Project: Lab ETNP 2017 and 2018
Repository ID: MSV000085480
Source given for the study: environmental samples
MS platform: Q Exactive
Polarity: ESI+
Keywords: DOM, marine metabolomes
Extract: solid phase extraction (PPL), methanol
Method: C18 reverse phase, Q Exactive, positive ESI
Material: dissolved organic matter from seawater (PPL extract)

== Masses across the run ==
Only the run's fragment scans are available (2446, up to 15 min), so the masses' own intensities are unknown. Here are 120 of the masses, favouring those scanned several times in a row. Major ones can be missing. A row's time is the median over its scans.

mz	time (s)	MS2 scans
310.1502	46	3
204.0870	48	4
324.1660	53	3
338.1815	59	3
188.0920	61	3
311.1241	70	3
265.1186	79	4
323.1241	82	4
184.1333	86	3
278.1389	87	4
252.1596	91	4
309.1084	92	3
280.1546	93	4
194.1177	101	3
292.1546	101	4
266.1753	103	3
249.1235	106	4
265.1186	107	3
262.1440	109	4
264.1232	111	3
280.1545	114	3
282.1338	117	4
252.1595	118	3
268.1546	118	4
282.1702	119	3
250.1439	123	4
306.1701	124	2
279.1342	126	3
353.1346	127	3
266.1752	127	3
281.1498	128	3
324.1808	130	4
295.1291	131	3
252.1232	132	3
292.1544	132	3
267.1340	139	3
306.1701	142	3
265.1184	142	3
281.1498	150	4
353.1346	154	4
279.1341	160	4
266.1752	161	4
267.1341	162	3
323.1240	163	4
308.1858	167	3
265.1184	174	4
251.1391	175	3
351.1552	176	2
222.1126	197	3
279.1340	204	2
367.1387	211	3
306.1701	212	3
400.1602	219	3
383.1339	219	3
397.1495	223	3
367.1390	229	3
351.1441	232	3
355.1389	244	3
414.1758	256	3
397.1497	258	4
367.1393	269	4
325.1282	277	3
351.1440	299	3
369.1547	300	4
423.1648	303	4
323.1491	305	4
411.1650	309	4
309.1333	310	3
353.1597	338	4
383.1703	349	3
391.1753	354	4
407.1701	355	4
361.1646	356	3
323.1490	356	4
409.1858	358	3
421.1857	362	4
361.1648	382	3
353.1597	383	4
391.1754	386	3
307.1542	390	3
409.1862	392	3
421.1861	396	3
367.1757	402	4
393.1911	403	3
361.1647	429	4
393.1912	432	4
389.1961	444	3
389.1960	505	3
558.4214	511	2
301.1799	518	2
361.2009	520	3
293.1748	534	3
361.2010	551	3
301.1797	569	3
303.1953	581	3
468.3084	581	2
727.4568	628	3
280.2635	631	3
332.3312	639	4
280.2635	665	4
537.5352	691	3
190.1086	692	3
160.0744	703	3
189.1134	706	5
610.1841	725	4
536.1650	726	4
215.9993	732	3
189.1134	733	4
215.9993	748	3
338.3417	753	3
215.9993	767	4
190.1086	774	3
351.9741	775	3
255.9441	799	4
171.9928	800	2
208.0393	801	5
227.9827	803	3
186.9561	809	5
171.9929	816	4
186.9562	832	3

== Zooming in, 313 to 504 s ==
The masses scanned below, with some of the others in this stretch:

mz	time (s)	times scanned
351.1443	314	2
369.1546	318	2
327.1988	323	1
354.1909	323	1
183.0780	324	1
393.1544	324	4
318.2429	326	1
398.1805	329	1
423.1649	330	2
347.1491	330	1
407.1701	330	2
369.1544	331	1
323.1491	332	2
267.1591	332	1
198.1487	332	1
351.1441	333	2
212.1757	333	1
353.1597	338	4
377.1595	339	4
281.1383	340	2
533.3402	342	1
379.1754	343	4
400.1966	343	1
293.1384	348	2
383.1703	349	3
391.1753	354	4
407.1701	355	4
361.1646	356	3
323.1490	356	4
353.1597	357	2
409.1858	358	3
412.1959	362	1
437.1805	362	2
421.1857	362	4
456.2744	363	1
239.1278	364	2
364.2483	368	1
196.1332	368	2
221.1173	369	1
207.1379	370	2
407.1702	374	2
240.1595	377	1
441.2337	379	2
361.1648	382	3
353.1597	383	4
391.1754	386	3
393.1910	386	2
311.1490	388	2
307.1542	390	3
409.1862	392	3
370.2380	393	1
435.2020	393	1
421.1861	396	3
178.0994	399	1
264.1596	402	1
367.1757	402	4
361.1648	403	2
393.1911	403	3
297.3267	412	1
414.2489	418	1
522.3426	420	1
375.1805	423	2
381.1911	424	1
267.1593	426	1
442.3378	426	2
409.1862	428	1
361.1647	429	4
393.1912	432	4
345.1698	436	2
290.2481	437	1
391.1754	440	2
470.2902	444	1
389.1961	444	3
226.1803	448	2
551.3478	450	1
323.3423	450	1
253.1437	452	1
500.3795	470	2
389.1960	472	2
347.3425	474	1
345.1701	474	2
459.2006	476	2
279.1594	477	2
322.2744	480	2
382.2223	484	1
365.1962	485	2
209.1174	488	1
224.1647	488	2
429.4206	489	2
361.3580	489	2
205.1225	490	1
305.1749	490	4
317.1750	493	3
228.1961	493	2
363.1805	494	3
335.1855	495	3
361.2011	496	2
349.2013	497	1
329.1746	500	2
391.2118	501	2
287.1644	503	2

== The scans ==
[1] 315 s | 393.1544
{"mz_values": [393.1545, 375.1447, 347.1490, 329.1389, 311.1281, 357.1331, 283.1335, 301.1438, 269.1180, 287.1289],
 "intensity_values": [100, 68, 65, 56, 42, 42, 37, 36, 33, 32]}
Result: Ion formula C20H25O8+; adduct and structure open. (p = 1.00).
Peak formulas, by exact mass:
  269.1180: C17H17O3+
  283.1335: C18H19O3+
  287.1289: C17H19O4+
  301.1438: C18H21O4+
  311.1281: C19H19O4+
  329.1389: C19H21O5+
  347.1490: C19H23O6+
  357.1331: C20H21O6+
  375.1447: C20H23O7+
  393.1545: C20H25O8+ precursor

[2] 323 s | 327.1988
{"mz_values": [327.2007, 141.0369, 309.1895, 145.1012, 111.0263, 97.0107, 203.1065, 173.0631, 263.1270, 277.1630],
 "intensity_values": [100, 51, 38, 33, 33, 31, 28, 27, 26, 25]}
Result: Ion formula C18H31O3S+; adduct and structure open. (p = 0.95).
Peak formulas, by exact mass:
  97.0107: C5H5S+
  111.0263: C6H7S+
  141.0369: C7H9OS+
  173.0631: C8H13O2S+
  277.1630: C17H25OS+
  327.2007: C18H31O3S+ precursor

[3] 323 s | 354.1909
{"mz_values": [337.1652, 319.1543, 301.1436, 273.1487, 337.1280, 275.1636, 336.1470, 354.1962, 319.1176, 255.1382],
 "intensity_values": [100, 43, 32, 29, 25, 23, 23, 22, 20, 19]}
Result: Ion formula C18H28NO6+; adduct and structure open. (p = 1.00).
Peak formulas, by exact mass:
  255.1382: C17H19O2+
  273.1487: C17H21O3+
  275.1636: C17H23O3+
  301.1436: C18H21O4+
  319.1543: C18H23O5+
  337.1652: C18H25O6+

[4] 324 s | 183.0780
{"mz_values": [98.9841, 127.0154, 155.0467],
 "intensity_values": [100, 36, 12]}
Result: Best structure, with high confidence: Triethyl phosphate, CCOP(=O)(OCC)OCC (C6H15O4P, [M+H]+). (p = 0.98).
Structure candidates for C6H15O4P [M+H]+, most likely first:
  Triethyl phosphate, CCOP(=O)(OCC)OCC (0.98)
  other (0.02)
Peak formulas, by exact mass:
  98.9841: H4O4P+
  127.0154: C2H8O4P+
  155.0467: C4H12O4P+

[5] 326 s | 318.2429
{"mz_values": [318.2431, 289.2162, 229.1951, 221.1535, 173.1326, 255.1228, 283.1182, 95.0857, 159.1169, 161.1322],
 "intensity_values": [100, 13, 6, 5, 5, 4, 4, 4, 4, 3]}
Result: Ion formula C20H32NO2+; adduct and structure open. (p = 0.99).
Peak formulas, by exact mass:
  95.0857: C7H11+
  159.1169: C12H15+
  161.1322: C12H17+
  173.1326: C13H17+
  221.1535: C14H21O2+
  229.1951: C17H25+
  289.2162: C19H29O2+
  318.2431: C20H32NO2+ precursor

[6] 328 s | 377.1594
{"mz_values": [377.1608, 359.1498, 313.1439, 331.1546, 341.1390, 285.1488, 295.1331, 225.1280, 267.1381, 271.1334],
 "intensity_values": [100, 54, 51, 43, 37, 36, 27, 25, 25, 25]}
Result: Ion formula C20H25O7+; adduct and structure open. (p = 1.00).
Peak formulas, by exact mass:
  225.1280: C16H17O+
  267.1381: C18H19O2+
  271.1334: C17H19O3+
  285.1488: C18H21O3+
  295.1331: C19H19O3+
  313.1439: C19H21O4+
  331.1546: C19H23O5+
  341.1390: C20H21O5+
  359.1498: C20H23O6+
  377.1608: C20H25O7+ precursor

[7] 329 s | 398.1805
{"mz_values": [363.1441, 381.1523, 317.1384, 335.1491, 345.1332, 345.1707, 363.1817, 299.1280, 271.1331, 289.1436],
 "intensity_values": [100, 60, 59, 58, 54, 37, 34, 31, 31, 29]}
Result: Likely formula C19H24O8 ([M+NH4]+, ion C19H28NO8+). (p = 0.97).
Peak formulas, by exact mass:
  271.1331: C17H19O3+
  289.1436: C17H21O4+
  299.1280: C18H19O4+
  317.1384: C18H21O5+
  335.1491: C18H23O6+
  345.1332: C19H21O6+
  363.1441: C19H23O7+

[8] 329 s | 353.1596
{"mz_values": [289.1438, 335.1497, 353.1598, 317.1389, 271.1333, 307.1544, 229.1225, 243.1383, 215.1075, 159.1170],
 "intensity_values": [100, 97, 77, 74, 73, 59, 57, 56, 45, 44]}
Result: Ion formula C18H25O7+; adduct and structure open. (p = 1.00).
Peak formulas, by exact mass:
  159.1170: C12H15+
  215.1075: C14H15O2+
  229.1225: C15H17O2+
  243.1383: C16H19O2+
  271.1333: C17H19O3+
  289.1438: C17H21O4+
  307.1544: C17H23O5+
  317.1389: C18H21O5+
  335.1497: C18H23O6+
  353.1598: C18H25O7+ precursor

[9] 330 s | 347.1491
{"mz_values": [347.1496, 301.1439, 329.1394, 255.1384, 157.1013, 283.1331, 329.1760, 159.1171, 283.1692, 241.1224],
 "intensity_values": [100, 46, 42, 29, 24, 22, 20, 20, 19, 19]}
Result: Ion formula C19H23O6+; adduct and structure open. (p = 1.00).
Peak formulas, by exact mass:
  157.1013: C12H13+
  159.1171: C12H15+
  241.1224: C16H17O2+
  255.1384: C17H19O2+
  283.1331: C18H19O3+
  301.1439: C18H21O4+
  329.1394: C19H21O5+
  347.1496: C19H23O6+ precursor

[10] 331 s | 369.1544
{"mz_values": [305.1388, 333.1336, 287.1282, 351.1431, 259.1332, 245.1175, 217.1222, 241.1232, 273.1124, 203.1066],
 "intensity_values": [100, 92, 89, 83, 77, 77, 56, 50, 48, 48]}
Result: Likely formula C18H24O8 ([M+H]+, ion C18H25O8+). (p = 0.96).
Peak formulas, by exact mass:
  203.1066: C13H15O2+
  217.1222: C14H17O2+
  241.1232: C16H17O2+
  245.1175: C15H17O3+
  259.1332: C16H19O3+
  273.1124: C16H17O4+
  287.1282: C17H19O4+
  305.1388: C17H21O5+
  333.1336: C18H21O6+
  351.1431: C18H23O7+

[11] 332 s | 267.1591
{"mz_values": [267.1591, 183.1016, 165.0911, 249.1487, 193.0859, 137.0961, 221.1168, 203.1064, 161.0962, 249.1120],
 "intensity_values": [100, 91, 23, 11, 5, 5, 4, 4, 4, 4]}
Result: Ion formula C15H23O4+; adduct and structure open. (p = 1.00).
Peak formulas, by exact mass:
  137.0961: C9H13O+
  161.0962: C11H13O+
  165.0911: C10H13O2+
  183.1016: C10H15O3+
  193.0859: C11H13O3+
  203.1064: C13H15O2+
  221.1168: C13H17O3+
  249.1487: C15H21O3+
  267.1591: C15H23O4+ precursor

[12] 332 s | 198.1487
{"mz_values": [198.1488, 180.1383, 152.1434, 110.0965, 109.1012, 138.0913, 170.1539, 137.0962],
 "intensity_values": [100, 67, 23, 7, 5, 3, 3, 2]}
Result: Ion formula C11H20NO2+; adduct and structure open. (p = 1.00).
Peak formulas, by exact mass:
  109.1012: C8H13+
  110.0965: C7H12N+
  138.0913: C8H12NO+
  152.1434: C10H18N+
  170.1539: C10H20NO+
  180.1383: C11H18NO+
  198.1488: C11H20NO2+ precursor

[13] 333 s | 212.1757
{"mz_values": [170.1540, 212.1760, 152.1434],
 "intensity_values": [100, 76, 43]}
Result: Likely formula C11H21N3O ([M+H]+, ion C11H22N3O+). (p = 0.82).
Peak formulas, by exact mass:
  152.1434: C10H18N+
  170.1540: C10H20NO+
  212.1760: C11H22N3O+ precursor

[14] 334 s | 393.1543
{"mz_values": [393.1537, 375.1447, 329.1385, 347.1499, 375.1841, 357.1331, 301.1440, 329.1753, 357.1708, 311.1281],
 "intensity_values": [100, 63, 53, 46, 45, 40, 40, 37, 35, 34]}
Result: Ion formula C20H25O8+; adduct and structure open. (p = 1.00).
Peak formulas, by exact mass:
  301.1440: C18H21O4+
  311.1281: C19H19O4+
  329.1385: C19H21O5+
  347.1499: C19H23O6+
  357.1331: C20H21O6+
  375.1447: C20H23O7+
  393.1537: C20H25O8+ precursor

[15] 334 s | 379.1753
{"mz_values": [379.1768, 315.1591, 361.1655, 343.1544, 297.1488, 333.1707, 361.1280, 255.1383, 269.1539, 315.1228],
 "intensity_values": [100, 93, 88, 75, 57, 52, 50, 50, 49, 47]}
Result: Likely formula C20H26O7 ([M+H]+, ion C20H27O7+). (p = 0.94).
Peak formulas, by exact mass:
  255.1383: C17H19O2+
  269.1539: C18H21O2+
  297.1488: C19H21O3+
  315.1228: C18H19O5+
  315.1591: C19H23O4+
  333.1707: C19H25O5+
  343.1544: C20H23O5+
  361.1655: C20H25O6+
  379.1768: C20H27O7+ precursor

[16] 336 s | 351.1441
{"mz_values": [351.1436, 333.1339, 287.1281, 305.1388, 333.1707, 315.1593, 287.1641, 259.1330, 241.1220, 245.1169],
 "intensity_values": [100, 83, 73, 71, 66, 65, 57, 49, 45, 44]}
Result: Elutes with scan 10, and the two masses fit one molecule, C18H24O8, as [M+H]+ there and [M+H-H2O]+ here. So this ion is probably C18H23O7+.
Peak formulas, by exact mass:
  241.1220: C16H17O2+
  245.1169: C15H17O3+
  259.1330: C16H19O3+
  287.1281: C17H19O4+
  305.1388: C17H21O5+
  333.1339: C18H21O6+
  351.1436: C18H23O7+ precursor

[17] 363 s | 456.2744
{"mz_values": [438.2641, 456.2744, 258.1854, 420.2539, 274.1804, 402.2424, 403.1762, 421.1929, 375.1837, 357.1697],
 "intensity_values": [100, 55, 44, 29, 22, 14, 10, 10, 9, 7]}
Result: Ion formula C27H38NO5+; adduct and structure open. (p = 0.91).
Peak formulas, by exact mass:
  258.1854: C17H24NO+
  274.1804: C17H24NO2+
  357.1697: C21H25O5+
  402.2424: C27H32NO2+
  420.2539: C27H34NO3+
  438.2641: C27H36NO4+
  456.2744: C27H38NO5+ precursor

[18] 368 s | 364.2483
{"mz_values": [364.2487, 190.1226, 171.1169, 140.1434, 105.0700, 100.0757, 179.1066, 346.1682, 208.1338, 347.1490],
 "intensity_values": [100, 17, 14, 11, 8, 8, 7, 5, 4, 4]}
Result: Ion formula probably C21H34NO4+. (p = 0.77).
Peak formulas, by exact mass:
  100.0757: C5H10NO+
  105.0700: C8H9+
  140.1434: C9H18N+
  171.1169: C13H15+
  179.1066: C11H15O2+
  190.1226: C12H16NO+
  208.1338: C12H18NO2+
  364.2487: C21H34NO4+ precursor

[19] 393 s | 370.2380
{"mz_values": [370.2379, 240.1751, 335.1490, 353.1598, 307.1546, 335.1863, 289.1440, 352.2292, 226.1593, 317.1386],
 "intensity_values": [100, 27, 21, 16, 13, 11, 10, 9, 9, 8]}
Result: Ion formula probably C23H32NO3+. (p = 0.53).
Peak formulas, by exact mass:
  226.1593: C16H20N+
  240.1751: C17H22N+
  370.2379: C23H32NO3+ precursor

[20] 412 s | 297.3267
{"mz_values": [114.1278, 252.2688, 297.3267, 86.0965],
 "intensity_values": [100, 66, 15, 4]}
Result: Likely formula C19H40N2 ([M+H]+, ion C19H41N2+). (p = 0.96).
Structure candidates for C19H40N2 [M+H]+, most likely first:
  CN(C)CCCCCNC1CCCCCCCCCCC1 (in silico) (0.13)
  other (0.87)
Peak formulas, by exact mass:
  86.0965: C5H12N+
  114.1278: C7H16N+
  252.2688: C17H34N+
  297.3267: C19H41N2+ precursor

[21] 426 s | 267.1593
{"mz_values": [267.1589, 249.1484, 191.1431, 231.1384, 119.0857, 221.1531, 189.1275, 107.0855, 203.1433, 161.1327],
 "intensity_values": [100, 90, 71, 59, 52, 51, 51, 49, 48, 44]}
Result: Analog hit: artemisinin | CC1CCC2C(C)C(=O)OC3OC4(C)CCC1C32OO4 | [M+H-H2O]+ | delta +2.0157 | +H2. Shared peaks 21, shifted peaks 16. That gives C15H23O4+. Most simply two more hydrogens (a reduced form), position undetermined. The formula is firmer than the structure.
Peak formulas, by exact mass:
  107.0855: C8H11+
  119.0857: C9H11+
  161.1327: C12H17+
  189.1275: C13H17O+
  191.1431: C13H19O+
  203.1433: C14H19O+
  221.1531: C14H21O2+
  231.1384: C15H19O2+
  249.1484: C15H21O3+
  267.1589: C15H23O4+ precursor

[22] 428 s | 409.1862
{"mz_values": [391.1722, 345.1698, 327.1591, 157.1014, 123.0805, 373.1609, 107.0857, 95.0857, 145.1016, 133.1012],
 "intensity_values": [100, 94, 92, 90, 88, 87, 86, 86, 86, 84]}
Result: Likely formula C21H28O8 ([M+H]+, ion C21H29O8+). This scan alone may not settle the call. (p = 0.92).
Peak formulas, by exact mass:
  95.0857: C7H11+
  107.0857: C8H11+
  123.0805: C8H11O+
  157.1014: C12H13+
  327.1591: C20H23O4+
  345.1698: C20H25O5+

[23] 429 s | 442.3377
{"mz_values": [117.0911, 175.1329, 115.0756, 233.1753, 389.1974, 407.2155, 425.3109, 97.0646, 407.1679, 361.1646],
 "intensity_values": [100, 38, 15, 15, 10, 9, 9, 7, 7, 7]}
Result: Ion formula C21H48NO8+; adduct and structure open. Another ion of the same compound would help confirm this. (p = 0.91).
Peak formulas, by exact mass:
  97.0646: C6H9O+
  115.0756: C6H11O2+
  117.0911: C6H13O2+
  175.1329: C9H19O3+
  233.1753: C12H25O4+
  425.3109: C21H45O8+

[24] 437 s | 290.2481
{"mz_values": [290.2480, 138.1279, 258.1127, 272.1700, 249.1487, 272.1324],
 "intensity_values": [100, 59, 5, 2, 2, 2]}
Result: Ion formula C19H32NO+; adduct and structure open. (p = 0.96).
Peak formulas, by exact mass:
  138.1279: C9H16N+
  290.2480: C19H32NO+ precursor

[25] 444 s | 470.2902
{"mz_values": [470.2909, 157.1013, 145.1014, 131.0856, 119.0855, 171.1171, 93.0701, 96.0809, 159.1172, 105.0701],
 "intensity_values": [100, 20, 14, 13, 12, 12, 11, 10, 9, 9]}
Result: Ion formula C28H40NO5+; adduct and structure open. (p = 0.99).
Peak formulas, by exact mass:
  93.0701: C7H9+
  96.0809: C6H10N+
  105.0701: C8H9+
  119.0855: C9H11+
  131.0856: C10H11+
  157.1013: C12H13+
  159.1172: C12H15+
  171.1171: C13H15+
  470.2909: C28H40NO5+ precursor

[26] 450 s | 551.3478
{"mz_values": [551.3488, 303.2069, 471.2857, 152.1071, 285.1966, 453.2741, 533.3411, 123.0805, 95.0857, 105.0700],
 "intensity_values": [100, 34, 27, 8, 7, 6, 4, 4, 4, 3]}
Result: Ion formula C33H47N2O5+; adduct and structure open. (p = 0.97).
Peak formulas, by exact mass:
  95.0857: C7H11+
  105.0700: C8H9+
  123.0805: C8H11O+
  152.1071: C9H14NO+
  285.1966: C18H25N2O+
  303.2069: C18H27N2O2+
  453.2741: C27H37N2O4+
  471.2857: C27H39N2O5+
  551.3488: C33H47N2O5+ precursor

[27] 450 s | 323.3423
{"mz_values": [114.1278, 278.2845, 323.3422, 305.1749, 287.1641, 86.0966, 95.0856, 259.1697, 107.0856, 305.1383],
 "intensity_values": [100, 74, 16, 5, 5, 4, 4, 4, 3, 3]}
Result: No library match. Tentative formulas, best first: C21H43N2+, score 0.26. Mass differences fit C2H7N to 278.2845. Low-mass fragments fit 114.1278 C7H16N+.

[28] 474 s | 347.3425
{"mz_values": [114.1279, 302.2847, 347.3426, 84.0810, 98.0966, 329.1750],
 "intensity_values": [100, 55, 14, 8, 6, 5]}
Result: Likely formula C23H42N2 ([M+H]+, ion C23H43N2+). (p = 0.82).
Peak formulas, by exact mass:
  84.0810: C5H10N+
  98.0966: C6H12N+
  114.1279: C7H16N+
  302.2847: C21H36N+
  347.3426: C23H43N2+ precursor

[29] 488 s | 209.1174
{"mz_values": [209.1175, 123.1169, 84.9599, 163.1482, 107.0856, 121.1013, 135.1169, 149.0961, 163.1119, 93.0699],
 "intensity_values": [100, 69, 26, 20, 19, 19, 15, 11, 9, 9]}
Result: Ion formula C12H17O3+; adduct and structure open. (p = 1.00).
Peak formulas, by exact mass:
  93.0699: C7H9+
  107.0856: C8H11+
  121.1013: C9H13+
  123.1169: C9H15+
  135.1169: C10H15+
  149.0961: C10H13O+
  163.1119: C11H15O+
  209.1175: C12H17O3+ precursor

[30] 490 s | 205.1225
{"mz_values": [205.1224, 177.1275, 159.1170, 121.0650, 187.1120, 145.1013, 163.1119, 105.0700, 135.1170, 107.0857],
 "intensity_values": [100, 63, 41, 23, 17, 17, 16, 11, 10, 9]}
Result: Ion formula C13H17O2+; adduct and structure open. (p = 1.00).
Peak formulas, by exact mass:
  105.0700: C8H9+
  107.0857: C8H11+
  121.0650: C8H9O+
  135.1170: C10H15+
  159.1170: C12H15+
  163.1119: C11H15O+
  177.1275: C12H17O+
  187.1120: C13H15O+
  205.1224: C13H17O2+ precursor

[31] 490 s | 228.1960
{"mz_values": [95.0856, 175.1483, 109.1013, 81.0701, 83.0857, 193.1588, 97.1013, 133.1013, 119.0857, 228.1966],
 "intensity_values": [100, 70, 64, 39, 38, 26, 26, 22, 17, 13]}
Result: Ion formula C13H26NO2+; adduct and structure open. (p = 1.00).
Peak formulas, by exact mass:
  81.0701: C6H9+
  83.0857: C6H11+
  95.0856: C7H11+
  97.1013: C7H13+
  109.1013: C8H13+
  119.0857: C9H11+
  175.1483: C13H19+
  193.1588: C13H21O+
  228.1966: C13H26NO2+ precursor

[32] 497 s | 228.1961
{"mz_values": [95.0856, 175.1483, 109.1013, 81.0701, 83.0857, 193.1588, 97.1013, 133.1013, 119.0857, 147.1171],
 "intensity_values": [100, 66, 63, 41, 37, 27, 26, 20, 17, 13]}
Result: Ion formula C13H26NO2+; adduct and structure open. (p = 1.00).
Peak formulas, by exact mass:
  81.0701: C6H9+
  83.0857: C6H11+
  95.0856: C7H11+
  97.1013: C7H13+
  109.1013: C8H13+
  119.0857: C9H11+
  147.1171: C11H15+
  175.1483: C13H19+
  193.1588: C13H21O+

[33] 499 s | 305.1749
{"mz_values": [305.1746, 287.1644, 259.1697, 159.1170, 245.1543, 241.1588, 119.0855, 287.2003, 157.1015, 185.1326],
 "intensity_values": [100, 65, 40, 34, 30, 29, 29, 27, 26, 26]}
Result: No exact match. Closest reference: parthenolide, C=C1C(=O)OC2C1CCC(C)=CCCC1(C)OC21 ([M+H]+ 249.1485), shifted by +56.0262 (+C3H4O). 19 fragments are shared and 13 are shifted. So [M+H]+ of C18H24O4. The formula is firmer than the structure.
Peak formulas, by exact mass:
  119.0855: C9H11+
  157.1015: C12H13+
  159.1170: C12H15+
  185.1326: C14H17+
  241.1588: C17H21O+
  245.1543: C16H21O2+
  259.1697: C17H23O2+
  287.1644: C18H23O3+
  305.1746: C18H25O4+ precursor

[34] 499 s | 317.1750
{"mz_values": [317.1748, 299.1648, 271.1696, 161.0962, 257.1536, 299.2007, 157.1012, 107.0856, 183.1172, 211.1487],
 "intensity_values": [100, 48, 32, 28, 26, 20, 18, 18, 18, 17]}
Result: Ion formula C19H25O4+; adduct and structure open. (p = 1.00).
Peak formulas, by exact mass:
  107.0856: C8H11+
  157.1012: C12H13+
  161.0962: C11H13O+
  183.1172: C14H15+
  211.1487: C16H19+
  257.1536: C17H21O2+
  271.1696: C18H23O2+
  299.1648: C19H23O3+
  317.1748: C19H25O4+ precursor

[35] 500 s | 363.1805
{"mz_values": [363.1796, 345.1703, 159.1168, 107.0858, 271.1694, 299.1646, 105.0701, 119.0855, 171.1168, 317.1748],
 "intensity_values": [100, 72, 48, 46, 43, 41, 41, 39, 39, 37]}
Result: Likely formula C20H26O6 ([M+H]+, ion C20H27O6+). (p = 0.91).
Peak formulas, by exact mass:
  105.0701: C8H9+
  107.0858: C8H11+
  119.0855: C9H11+
  159.1168: C12H15+
  171.1168: C13H15+
  271.1694: C18H23O2+
  299.1646: C19H23O3+
  317.1748: C19H25O4+
  345.1703: C20H25O5+
  363.1796: C20H27O6+ precursor

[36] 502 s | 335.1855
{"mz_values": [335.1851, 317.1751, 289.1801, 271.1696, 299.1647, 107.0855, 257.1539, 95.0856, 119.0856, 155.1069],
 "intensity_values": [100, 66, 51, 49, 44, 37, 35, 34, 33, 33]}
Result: Ion formula C19H27O5+; adduct and structure open. (p = 1.00).
Peak formulas, by exact mass:
  95.0856: C7H11+
  107.0855: C8H11+
  119.0856: C9H11+
  155.1069: C9H15O2+
  257.1539: C17H21O2+
  271.1696: C18H23O2+
  289.1801: C18H25O3+
  299.1647: C19H23O3+
  317.1751: C19H25O4+
  335.1851: C19H27O5+ precursor

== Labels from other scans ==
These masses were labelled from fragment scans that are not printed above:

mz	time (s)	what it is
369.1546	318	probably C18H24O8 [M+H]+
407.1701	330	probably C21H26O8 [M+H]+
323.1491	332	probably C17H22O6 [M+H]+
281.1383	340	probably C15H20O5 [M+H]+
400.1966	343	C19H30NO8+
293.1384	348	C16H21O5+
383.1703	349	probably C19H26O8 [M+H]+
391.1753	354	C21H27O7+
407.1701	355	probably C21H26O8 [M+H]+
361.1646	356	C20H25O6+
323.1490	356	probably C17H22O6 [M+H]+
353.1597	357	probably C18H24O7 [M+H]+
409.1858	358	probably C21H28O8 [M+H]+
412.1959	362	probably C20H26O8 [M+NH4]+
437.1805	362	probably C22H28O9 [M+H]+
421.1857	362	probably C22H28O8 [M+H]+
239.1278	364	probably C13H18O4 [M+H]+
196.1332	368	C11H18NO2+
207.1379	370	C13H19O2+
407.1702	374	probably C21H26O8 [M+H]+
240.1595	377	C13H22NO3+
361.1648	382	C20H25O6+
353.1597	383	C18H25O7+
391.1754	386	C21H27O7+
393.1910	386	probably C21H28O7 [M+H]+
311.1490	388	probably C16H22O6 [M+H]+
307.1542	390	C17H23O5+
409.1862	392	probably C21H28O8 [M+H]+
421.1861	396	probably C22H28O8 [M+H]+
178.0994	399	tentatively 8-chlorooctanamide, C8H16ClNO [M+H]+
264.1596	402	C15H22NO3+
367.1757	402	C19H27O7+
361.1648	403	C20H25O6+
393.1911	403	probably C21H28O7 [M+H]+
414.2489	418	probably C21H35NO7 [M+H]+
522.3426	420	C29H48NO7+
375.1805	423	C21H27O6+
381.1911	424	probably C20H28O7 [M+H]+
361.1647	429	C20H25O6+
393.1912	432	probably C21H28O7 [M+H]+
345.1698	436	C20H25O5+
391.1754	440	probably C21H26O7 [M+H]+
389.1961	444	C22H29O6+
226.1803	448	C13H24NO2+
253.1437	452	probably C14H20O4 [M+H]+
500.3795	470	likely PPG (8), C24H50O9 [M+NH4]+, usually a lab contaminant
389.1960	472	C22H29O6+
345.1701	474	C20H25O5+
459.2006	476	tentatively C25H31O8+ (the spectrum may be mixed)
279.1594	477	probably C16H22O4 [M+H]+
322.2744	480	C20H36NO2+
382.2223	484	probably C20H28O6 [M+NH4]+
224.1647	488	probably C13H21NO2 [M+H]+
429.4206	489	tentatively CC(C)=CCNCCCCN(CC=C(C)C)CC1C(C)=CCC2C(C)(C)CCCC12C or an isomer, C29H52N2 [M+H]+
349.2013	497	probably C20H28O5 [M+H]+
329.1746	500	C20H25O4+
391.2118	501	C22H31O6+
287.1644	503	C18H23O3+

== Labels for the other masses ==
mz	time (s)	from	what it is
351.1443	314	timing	probably [M+H-H2O]+ of the molecule that gives 369.1546 (C18H24O8)
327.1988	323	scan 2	C18H31O3S+
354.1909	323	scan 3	C18H28NO6+
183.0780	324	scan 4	Triethyl phosphate, C6H15O4P [M+H]+, usually a lab contaminant
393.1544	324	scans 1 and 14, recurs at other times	C20H25O8+ (perhaps background, or a peak's tail)
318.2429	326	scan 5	C20H32NO2+
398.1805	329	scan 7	probably C19H24O8 [M+NH4]+
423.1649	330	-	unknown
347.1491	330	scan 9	C19H23O6+
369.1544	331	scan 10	probably C18H24O8 [M+H]+
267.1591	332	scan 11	C15H23O4+
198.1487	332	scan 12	C11H20NO2+
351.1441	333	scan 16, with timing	probably [M+H-H2O]+ of the molecule that gives 369.1544 (C18H24O8)
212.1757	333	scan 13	probably C11H21N3O [M+H]+
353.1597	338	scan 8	C18H25O7+
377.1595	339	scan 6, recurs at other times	C20H25O7+ (perhaps background, or a peak's tail)
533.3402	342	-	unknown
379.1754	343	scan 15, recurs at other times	probably C20H26O7 [M+H]+ (perhaps background, or a peak's tail)
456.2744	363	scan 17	C27H38NO5+
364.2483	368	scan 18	tentatively C21H34NO4+
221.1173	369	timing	probably [M+H-H2O]+ of the molecule that gives 239.1278 (C13H18O4)
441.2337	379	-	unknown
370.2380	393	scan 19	tentatively C23H32NO3+
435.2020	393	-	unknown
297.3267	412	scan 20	probably C19H40N2 [M+H]+
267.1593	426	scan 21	C15H23O4+
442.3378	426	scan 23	probably C21H48NO8+
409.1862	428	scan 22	probably C21H28O8 [M+H]+
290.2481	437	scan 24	C19H32NO+
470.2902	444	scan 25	C28H40NO5+
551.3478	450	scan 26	C33H47N2O5+
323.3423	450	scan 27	unknown
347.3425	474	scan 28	probably C23H42N2 [M+H]+
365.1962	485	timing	probably [M+H]+ of the molecule that gives 382.2223 (C20H28O6)
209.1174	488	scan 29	C12H17O3+
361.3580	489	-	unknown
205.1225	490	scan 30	C13H17O2+
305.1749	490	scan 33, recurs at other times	probably C18H24O4 [M+H]+ (perhaps background, or a peak's tail)
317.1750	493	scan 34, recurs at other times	C19H25O4+ (perhaps background, or a peak's tail)
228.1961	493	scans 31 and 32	C13H26NO2+
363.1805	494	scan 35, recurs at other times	probably C20H26O6 [M+H]+ (perhaps background, or a peak's tail)
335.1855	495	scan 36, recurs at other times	C19H27O5+ (perhaps background, or a peak's tail)
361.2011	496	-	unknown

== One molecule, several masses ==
- At 318 s, 2 masses probably come from one molecule, C18H24O8: 369.1546 [M+H]+ and 351.1443 [M+H-H2O]+.
- At 331 s, 2 masses probably come from one molecule, C18H24O8: 369.1544 [M+H]+ and 351.1441 [M+H-H2O]+.
- At 364 s, 2 masses probably come from one molecule, C13H18O4: 239.1278 [M+H]+ and 221.1173 [M+H-H2O]+.
- At 484 s, 2 masses probably come from one molecule, C20H28O6: 382.2223 [M+NH4]+ and 365.1962 [M+H]+.